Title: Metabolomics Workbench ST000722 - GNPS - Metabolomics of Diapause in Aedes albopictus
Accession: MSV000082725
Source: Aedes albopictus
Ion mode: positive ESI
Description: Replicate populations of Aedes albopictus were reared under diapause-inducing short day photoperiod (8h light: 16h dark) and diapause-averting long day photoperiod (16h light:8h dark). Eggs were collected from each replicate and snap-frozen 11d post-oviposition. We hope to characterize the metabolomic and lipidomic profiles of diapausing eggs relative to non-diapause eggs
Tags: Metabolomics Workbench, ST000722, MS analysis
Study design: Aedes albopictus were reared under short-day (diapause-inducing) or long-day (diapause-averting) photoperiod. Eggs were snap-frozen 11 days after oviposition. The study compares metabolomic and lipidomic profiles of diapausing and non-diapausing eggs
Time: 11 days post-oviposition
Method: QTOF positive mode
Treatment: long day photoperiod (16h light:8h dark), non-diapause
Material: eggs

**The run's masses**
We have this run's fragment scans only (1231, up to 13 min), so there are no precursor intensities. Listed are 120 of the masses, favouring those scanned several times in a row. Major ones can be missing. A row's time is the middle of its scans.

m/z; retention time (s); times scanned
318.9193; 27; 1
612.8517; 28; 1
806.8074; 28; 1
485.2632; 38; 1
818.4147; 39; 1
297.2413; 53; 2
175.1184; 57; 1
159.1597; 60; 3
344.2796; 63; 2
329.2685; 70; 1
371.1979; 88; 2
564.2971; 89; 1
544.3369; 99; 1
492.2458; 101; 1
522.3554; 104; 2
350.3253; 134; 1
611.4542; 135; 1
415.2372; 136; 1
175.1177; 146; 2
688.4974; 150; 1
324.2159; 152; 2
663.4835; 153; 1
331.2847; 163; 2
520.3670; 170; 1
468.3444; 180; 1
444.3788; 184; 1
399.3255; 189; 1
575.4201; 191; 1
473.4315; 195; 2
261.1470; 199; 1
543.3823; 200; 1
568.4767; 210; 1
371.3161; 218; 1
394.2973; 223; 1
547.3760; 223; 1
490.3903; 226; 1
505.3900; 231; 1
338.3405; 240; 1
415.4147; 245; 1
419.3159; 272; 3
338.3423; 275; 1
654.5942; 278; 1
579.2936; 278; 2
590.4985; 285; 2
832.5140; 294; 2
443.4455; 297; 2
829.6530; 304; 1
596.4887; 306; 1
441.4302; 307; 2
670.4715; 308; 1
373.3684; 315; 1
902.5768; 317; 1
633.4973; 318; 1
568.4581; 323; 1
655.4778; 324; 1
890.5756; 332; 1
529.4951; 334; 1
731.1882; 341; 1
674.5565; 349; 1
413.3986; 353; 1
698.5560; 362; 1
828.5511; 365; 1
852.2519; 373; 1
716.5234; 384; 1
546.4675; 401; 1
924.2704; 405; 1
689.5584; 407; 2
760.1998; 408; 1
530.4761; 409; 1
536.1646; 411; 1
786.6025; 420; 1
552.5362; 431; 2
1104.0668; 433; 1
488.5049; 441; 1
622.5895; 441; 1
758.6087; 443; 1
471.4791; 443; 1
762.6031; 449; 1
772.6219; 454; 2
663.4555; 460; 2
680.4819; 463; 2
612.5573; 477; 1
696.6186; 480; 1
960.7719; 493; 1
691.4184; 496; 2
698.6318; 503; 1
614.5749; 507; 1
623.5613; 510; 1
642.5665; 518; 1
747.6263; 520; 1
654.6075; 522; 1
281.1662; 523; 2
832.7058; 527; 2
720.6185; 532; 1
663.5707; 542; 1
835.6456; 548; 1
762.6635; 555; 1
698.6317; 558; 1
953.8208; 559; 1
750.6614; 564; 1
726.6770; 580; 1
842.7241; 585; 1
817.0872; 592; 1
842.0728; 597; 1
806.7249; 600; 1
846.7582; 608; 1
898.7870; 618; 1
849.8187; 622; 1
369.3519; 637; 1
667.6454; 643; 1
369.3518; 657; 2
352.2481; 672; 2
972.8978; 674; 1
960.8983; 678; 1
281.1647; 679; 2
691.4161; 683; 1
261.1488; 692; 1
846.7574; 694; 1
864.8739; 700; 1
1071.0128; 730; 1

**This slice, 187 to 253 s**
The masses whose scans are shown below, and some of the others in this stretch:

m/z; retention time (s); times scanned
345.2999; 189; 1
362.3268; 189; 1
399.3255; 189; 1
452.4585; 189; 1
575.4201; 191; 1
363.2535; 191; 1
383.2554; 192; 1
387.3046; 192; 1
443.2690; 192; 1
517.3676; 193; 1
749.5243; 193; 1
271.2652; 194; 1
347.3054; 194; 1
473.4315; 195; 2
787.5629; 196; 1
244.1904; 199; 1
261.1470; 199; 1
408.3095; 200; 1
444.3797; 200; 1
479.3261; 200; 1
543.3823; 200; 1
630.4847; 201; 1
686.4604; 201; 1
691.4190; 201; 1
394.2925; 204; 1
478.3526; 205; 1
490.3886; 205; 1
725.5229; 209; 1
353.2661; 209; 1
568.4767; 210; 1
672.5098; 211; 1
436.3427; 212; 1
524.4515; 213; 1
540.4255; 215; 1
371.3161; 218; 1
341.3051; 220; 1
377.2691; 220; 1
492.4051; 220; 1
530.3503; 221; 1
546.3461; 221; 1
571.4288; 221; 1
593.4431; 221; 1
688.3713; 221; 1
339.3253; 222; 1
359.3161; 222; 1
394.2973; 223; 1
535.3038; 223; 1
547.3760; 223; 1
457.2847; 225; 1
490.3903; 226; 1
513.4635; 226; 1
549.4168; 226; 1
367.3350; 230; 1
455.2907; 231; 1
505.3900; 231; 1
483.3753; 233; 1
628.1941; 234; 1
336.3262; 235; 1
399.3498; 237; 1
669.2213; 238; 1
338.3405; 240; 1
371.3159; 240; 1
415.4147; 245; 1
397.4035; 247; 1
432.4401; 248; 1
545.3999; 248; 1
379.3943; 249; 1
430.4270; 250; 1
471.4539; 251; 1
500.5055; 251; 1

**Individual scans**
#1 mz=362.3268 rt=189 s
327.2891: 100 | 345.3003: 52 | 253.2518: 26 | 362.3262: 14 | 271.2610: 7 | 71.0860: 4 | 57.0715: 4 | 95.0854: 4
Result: Likely the lipid MG 17:0 (C20H40O4, [M+NH4]+).
Peaks: 71.0860 C5H11+; 253.2518 C17H33O+; 271.2610 C17H35O2+; 327.2891 C20H39O3+; 345.3003 C20H41O4+; 362.3262 C20H44NO4+ precursor

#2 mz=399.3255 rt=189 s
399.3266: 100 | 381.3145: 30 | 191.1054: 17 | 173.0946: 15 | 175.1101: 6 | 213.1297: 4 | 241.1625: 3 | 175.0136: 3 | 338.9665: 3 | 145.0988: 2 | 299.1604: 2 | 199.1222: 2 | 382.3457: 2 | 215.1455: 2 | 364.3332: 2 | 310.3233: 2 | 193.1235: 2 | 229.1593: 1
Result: Ion formula C27H43O2+; adduct and structure open. A better scan would help confirm this.
Candidates, with the chance of each: CC1=C(C=CC2=CCCC3(C)C2CCC3C(C)CCCC(C)C)CC(O)CC1=O as [M+H]+, p=0.12; 5alpha,8alpha-epidioxycholest-6-en-3beta-ol, CC(C)CCCC(C)C1CCC2C1(C)CCC1C23C=CC2(CC(O)CCC12C)OO3 as [M+H-H2O]+, p=0.09; CC(C)CCCC(C)C1CCC2C3=CC=C4CC(O)C5OC5C4(C)C3CCC21C as [M+H]+, p=0.05; something else, p=0.74
Peaks: 191.1054 C12H15O2+; 229.1593 C16H21O+; 381.3145 C27H41O+; 399.3266 C27H43O2+ precursor

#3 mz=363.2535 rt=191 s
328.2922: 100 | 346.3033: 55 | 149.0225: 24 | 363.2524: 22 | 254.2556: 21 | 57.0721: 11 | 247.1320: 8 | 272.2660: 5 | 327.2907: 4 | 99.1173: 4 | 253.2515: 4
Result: Ion formula probably C22H35O4+. Much of the strong signal is not assigned to this ion.

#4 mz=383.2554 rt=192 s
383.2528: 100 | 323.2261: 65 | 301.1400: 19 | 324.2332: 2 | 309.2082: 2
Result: Appears at about the same time as scan 1, and together they fit one molecule, C20H40O4, as [M+NH4]+ there and [M+K]+ here. That would make the ion C20H40KO4+.

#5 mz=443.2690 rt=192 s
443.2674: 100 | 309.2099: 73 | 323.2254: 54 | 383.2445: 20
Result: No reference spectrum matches. Ranked ion formulas (unconfirmed): C21H39N4O4S+ 0.21.

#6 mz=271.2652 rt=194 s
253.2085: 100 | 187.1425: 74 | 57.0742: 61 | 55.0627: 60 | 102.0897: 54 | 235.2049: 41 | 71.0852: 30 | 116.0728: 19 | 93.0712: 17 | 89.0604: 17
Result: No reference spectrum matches. Formula: undetermined. Small ions: 89.0604 C4H9O2+, 71.0852 C5H11+. Often a marker: 89.0604 (polyethylene glycol unit); isomers are possible.

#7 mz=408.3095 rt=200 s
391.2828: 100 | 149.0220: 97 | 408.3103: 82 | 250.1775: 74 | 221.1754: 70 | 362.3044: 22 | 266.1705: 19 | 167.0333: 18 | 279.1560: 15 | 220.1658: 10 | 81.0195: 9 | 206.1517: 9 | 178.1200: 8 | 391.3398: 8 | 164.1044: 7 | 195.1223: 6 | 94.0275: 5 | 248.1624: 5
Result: Ion formula C24H42NO4+; adduct and structure open. Likely class: Benzene and substituted derivatives.
Peaks: 149.0220 C8H5O3+; 167.0333 C8H7O4+; 221.1754 C11H25O4+; 362.3044 C23H40NO2+; 391.2828 C24H39O4+; 408.3103 C24H42NO4+ precursor

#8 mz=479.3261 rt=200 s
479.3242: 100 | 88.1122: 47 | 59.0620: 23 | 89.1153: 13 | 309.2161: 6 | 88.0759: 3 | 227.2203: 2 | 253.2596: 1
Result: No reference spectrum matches. Formula: undetermined. Small ions: 88.1122 C5H14N+, 88.0759 C4H10NO+.

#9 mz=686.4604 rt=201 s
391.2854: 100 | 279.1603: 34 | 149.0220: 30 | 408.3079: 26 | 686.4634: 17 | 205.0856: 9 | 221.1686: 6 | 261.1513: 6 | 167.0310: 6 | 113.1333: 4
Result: Ion formula probably C40H64NO8+. Another ion of the same compound would help confirm this.
Peaks: 113.1333 C8H17+; 205.0856 C12H13O3+; 279.1603 C16H23O4+; 391.2854 C24H39O4+; 686.4634 C40H64NO8+ precursor

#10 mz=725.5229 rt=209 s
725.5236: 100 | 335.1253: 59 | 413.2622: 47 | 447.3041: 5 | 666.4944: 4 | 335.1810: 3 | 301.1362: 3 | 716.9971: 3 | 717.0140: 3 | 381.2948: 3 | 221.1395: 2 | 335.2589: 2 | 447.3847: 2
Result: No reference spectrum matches. Ranked ion formulas (unconfirmed): C40H74N2O7P+ 0.40.

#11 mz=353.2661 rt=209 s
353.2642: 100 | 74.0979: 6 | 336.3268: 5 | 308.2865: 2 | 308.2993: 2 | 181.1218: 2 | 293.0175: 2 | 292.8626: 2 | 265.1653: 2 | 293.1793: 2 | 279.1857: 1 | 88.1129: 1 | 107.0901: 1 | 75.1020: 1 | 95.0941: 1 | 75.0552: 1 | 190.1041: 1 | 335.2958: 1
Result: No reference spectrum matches. Formula: undetermined. Small ions: 88.1129 C5H14N+, 75.0552 C2H7N2O+.

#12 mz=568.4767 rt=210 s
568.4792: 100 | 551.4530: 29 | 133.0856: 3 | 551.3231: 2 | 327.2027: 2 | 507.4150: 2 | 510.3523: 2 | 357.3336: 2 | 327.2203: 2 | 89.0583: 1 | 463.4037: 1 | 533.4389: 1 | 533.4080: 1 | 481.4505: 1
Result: [M+NH4]+ of C30H62O8; a weak lead is CCCCCCCCCCCCCCCCOCCOCCOCCOCCOCCOCCOCCO or something close to it. A better scan would help confirm this.
Peaks: 327.2027 C14H31O8+; 551.4530 C30H63O8+; 568.4792 C30H66NO8+ precursor

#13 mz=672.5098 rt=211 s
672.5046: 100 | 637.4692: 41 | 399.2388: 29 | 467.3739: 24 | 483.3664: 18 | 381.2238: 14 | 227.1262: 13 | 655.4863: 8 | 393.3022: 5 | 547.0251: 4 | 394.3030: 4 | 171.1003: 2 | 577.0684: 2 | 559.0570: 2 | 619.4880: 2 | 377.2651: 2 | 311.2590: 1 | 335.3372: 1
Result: Ion formula probably C37H70NO9+.
Peaks: 171.1003 C9H15O3+; 227.1262 C12H19O4+; 399.2388 C21H35O7+; 467.3739 C28H51O5+; 483.3664 C28H51O6+; 637.4692 C37H65O8+; 672.5046 C37H70NO9+ precursor

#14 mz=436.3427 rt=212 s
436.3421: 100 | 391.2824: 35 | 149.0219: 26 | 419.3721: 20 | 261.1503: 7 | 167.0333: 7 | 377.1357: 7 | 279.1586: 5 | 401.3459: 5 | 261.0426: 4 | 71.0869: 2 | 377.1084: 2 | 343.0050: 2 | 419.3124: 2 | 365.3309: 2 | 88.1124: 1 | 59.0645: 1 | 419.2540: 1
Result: Ion formula probably C26H46NO4+. A better scan would help confirm this.

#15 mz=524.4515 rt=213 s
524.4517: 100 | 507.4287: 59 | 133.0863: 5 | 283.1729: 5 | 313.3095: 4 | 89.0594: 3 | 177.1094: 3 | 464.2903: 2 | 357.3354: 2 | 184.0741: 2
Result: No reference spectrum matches. Formula: undetermined. Small ions: 133.0863 C6H13O3+, 89.0594 C4H9O2+.

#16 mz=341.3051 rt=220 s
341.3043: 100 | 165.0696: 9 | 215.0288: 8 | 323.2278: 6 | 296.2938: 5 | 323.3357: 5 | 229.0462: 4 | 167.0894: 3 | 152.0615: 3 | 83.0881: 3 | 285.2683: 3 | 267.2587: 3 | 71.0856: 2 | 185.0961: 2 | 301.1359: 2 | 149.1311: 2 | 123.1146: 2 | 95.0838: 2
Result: Ion formula probably C21H41O3+.

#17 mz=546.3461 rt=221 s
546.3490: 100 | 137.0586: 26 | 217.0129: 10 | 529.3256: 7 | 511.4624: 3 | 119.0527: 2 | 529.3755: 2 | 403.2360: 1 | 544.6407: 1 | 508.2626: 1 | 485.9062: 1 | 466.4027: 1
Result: C28H52NO7S+; most likely C28H48O7S as [M+NH4]+. No structure assigned. A better scan would help confirm this.
Peaks: 119.0527 C5H11OS+; 137.0586 C8H9O2+; 546.3490 C28H52NO7S+ precursor

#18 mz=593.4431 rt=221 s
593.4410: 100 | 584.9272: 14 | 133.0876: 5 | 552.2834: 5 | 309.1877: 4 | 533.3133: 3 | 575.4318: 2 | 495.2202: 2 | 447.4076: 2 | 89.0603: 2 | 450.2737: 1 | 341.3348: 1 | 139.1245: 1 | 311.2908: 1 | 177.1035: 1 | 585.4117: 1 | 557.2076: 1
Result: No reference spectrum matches. Formula: undetermined. Precursor loses H2O to 575.4318. Small ions: 89.0603 C4H9O2+.

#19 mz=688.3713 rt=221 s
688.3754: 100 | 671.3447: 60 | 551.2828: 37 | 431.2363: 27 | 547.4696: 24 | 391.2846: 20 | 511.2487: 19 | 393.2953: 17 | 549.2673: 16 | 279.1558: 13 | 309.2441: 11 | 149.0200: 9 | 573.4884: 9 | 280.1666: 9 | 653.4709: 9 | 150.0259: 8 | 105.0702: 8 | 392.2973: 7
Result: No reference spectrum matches. Formula: undetermined. Precursor loses NH3 to 671.3447. Small ions: 105.0702 C8H9+.

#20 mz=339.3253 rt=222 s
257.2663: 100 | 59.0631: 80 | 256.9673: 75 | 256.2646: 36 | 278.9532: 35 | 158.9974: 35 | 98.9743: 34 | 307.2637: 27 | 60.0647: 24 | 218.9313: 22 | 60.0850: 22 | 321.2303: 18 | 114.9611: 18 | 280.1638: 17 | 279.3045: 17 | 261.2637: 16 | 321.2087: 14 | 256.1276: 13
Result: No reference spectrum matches. Formula: undetermined. Precursor loses C2H4O2 to 279.3045.

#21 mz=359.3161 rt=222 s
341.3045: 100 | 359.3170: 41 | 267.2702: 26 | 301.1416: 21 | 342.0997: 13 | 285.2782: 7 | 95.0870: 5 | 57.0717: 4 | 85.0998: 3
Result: A weak lead: MG 18:0, C21H42O4, [M+H]+. A better scan would help confirm this.
Peaks: 285.2782 C18H37O2+; 341.3045 C21H41O3+; 359.3170 C21H43O4+ precursor

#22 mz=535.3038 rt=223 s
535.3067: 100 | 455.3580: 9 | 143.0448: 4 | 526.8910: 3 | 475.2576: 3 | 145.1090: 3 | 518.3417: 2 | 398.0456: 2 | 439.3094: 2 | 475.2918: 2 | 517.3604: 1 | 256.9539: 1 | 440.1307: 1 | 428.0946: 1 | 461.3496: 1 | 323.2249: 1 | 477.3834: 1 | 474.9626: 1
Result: Ion formula probably C28H48NaO6S+. Another ion of the same compound would help confirm this.

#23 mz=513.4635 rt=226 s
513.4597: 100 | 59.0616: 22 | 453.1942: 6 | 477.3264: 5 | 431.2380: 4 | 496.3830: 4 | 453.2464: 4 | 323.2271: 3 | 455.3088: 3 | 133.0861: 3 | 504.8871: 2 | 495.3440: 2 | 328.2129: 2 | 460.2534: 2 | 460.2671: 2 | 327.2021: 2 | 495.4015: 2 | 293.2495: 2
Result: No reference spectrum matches. Formula: undetermined. Small ions: 133.0861 C6H13O3+.

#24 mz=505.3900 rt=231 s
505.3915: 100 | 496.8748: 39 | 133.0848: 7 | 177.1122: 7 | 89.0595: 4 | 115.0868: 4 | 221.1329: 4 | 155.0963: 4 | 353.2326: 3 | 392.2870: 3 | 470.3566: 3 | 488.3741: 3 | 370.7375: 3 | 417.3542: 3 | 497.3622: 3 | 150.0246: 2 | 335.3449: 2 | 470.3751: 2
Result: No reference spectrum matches. Formula: undetermined. Small ions: 115.0868 C5H11N2O+, 89.0595 C4H9O2+.

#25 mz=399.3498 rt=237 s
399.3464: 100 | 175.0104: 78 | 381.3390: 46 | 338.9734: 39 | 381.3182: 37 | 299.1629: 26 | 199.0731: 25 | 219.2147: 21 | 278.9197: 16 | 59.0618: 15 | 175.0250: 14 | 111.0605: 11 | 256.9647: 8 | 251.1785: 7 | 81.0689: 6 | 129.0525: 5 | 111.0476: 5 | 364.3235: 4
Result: Ion formula probably C24H47O4+. A better scan would help confirm this.

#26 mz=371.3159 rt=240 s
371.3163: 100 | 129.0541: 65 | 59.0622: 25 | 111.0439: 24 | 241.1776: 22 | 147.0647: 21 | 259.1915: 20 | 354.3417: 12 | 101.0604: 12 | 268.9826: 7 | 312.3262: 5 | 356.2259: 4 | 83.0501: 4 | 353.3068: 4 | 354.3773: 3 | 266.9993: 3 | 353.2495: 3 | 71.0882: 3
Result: [M+H]+ of C22H42O4; best candidate, uncertain: Di(2-ethylhexyl) adipate, CCCCC(CC)COC(=O)CCCCC(=O)OCC(CC)CCCC. Likely class: Fatty Acyls. A better scan would help confirm this.
Candidates for C22H42O4 [M+H]+, with the chance of each: Di(2-ethylhexyl) adipate, CCCCC(CC)COC(=O)CCCCC(=O)OCC(CC)CCCC, p=0.64; Dioctyl adipate, CCCCCCCCOC(=O)CCCCC(=O)OCCCCCCCC, p=0.09; something else, p=0.27
Peaks: 101.0604 C5H9O2+; 111.0439 C6H7O2+; 129.0541 C6H9O3+; 147.0647 C6H11O4+; 259.1915 C14H27O4+; 371.3163 C22H43O4+ precursor

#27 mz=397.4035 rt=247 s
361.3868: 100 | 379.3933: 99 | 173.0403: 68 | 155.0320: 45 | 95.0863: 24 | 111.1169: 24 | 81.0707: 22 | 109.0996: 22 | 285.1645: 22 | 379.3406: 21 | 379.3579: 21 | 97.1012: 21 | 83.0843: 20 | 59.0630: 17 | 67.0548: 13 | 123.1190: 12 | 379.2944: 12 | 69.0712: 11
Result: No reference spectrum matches. Formula: undetermined. Precursor loses H2O to 379.3933. Small ions: 111.1169 C8H15+, 97.1012 C7H13+, 95.0863 C7H11+, 83.0843 C6H11+, 81.0707 C6H9+, 67.0548 C5H7+.

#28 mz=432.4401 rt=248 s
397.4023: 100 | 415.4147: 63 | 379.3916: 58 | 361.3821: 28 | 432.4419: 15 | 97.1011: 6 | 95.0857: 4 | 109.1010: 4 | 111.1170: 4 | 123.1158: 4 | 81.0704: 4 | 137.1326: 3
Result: C26H58NO3+; most likely C26H54O3 as [M+NH4]+. No structure assigned.
Candidates for C26H54O3 [M+NH4]+, with the chance of each: hexacosane-1,3,25-triol, CC(O)CCCCCCCCCCCCCCCCCCCCCC(O)CCO, p=0.09; OCCCCCCCCCCCCCCCCCCCCCCCCC(O)CO (in silico), p=0.05; something else, p=0.86
Peaks: 95.0857 C7H11+; 97.1011 C7H13+; 109.1010 C8H13+; 111.1170 C8H15+; 361.3821 C26H49+; 379.3916 C26H51O+; 397.4023 C26H53O2+; 415.4147 C26H55O3+; 432.4419 C26H58NO3+ precursor

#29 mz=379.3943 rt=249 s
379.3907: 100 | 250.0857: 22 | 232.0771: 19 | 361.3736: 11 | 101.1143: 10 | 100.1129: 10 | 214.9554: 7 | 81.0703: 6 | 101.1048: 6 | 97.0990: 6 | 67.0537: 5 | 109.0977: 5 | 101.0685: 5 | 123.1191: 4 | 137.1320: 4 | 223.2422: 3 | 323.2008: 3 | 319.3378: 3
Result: Ion formula probably C26H51O+. Another ion of the same compound would help confirm this.

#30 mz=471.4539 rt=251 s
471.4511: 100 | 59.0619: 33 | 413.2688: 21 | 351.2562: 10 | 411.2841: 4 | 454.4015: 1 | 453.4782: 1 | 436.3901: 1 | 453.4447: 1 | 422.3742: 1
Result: Ion formula C28H59N2O3+; adduct and structure open. Another ion of the same compound would help confirm this.

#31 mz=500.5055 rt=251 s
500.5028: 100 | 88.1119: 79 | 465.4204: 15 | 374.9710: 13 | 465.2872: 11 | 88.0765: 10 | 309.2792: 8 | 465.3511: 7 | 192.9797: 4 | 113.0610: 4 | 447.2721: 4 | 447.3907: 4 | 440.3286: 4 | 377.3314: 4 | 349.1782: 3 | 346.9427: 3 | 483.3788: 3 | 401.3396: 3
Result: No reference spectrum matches. Formula: undetermined. Small ions: 88.1119 C5H14N+, 88.0765 C4H10NO+.

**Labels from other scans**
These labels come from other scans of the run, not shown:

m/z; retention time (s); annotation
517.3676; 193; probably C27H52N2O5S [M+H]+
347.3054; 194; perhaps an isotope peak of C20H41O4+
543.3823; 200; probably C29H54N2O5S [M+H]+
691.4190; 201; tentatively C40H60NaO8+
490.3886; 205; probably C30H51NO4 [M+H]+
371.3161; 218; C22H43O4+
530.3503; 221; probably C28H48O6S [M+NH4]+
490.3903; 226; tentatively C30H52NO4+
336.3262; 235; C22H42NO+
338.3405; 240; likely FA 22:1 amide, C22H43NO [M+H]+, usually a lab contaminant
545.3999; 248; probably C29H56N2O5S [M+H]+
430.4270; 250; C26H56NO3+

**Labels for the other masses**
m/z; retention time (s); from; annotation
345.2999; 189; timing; probably [M+H]+ of the molecule that gives 362.3268 (likely MG 17:0)
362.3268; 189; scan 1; likely MG 17:0, C20H40O4 [M+NH4]+
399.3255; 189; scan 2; probably C27H43O2+
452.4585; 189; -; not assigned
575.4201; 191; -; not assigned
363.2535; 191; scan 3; tentatively C22H35O4+ (the spectrum may be mixed)
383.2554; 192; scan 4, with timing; probably [M+K]+ of the molecule that gives 362.3268 (likely MG 17:0)
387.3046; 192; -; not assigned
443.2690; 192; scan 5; not assigned
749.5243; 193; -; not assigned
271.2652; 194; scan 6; not assigned
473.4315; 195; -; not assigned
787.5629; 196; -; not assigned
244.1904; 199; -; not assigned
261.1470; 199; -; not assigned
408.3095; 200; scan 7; C24H42NO4+
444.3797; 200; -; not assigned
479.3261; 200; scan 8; not assigned
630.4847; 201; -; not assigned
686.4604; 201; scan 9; tentatively C40H64NO8+
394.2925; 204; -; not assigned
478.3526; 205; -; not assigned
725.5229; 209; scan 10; not assigned
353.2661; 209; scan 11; not assigned
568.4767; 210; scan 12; tentatively CCCCCCCCCCCCCCCCOCCOCCOCCOCCOCCOCCOCCO or an isomer, C30H62O8 [M+NH4]+, usually a lab contaminant
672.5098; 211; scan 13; tentatively C37H70NO9+
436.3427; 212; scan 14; tentatively C26H46NO4+
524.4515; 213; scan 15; not assigned
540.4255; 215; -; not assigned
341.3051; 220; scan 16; tentatively C21H41O3+
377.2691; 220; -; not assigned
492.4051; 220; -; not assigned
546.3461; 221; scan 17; probably C28H48O7S [M+NH4]+
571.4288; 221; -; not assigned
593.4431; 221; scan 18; not assigned
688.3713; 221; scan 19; not assigned
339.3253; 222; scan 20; not assigned
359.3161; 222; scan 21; tentatively MG 18:0, C21H42O4 [M+H]+
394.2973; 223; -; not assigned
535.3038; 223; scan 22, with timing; probably [M+Na]+ of the molecule that gives 530.3503 (C28H48O6S)
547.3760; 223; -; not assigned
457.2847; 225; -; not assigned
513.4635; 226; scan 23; not assigned
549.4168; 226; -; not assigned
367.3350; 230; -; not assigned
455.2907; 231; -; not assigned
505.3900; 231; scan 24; not assigned
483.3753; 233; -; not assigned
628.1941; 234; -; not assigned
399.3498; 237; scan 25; tentatively C24H47O4+
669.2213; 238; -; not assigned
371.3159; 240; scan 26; tentatively Di(2-ethylhexyl) adipate, C22H42O4 [M+H]+, usually a lab contaminant
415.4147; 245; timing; probably [M+H]+ of the molecule that gives 432.4401 (C26H54O3)
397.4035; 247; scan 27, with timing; probably [M+H-H2O]+ of the molecule that gives 432.4401 (C26H54O3)
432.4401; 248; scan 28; probably C26H54O3 [M+NH4]+
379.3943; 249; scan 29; tentatively C26H51O+
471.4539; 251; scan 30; probably C28H59N2O3+
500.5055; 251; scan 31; not assigned

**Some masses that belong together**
- At 189 s, 3 masses probably come from one molecule, likely MG 17:0 (C20H40O4): 362.3268 [M+NH4]+, 345.2999 [M+H]+ and 383.2554 [M+K]+.
- At 221 s, 2 masses probably come from one molecule, C28H48O6S: 530.3503 [M+NH4]+ and 535.3038 [M+Na]+.
- At 248 s, 3 masses probably come from one molecule, C26H54O3: 432.4401 [M+NH4]+, 415.4147 [M+H]+ and 397.4035 [M+H-H2O]+.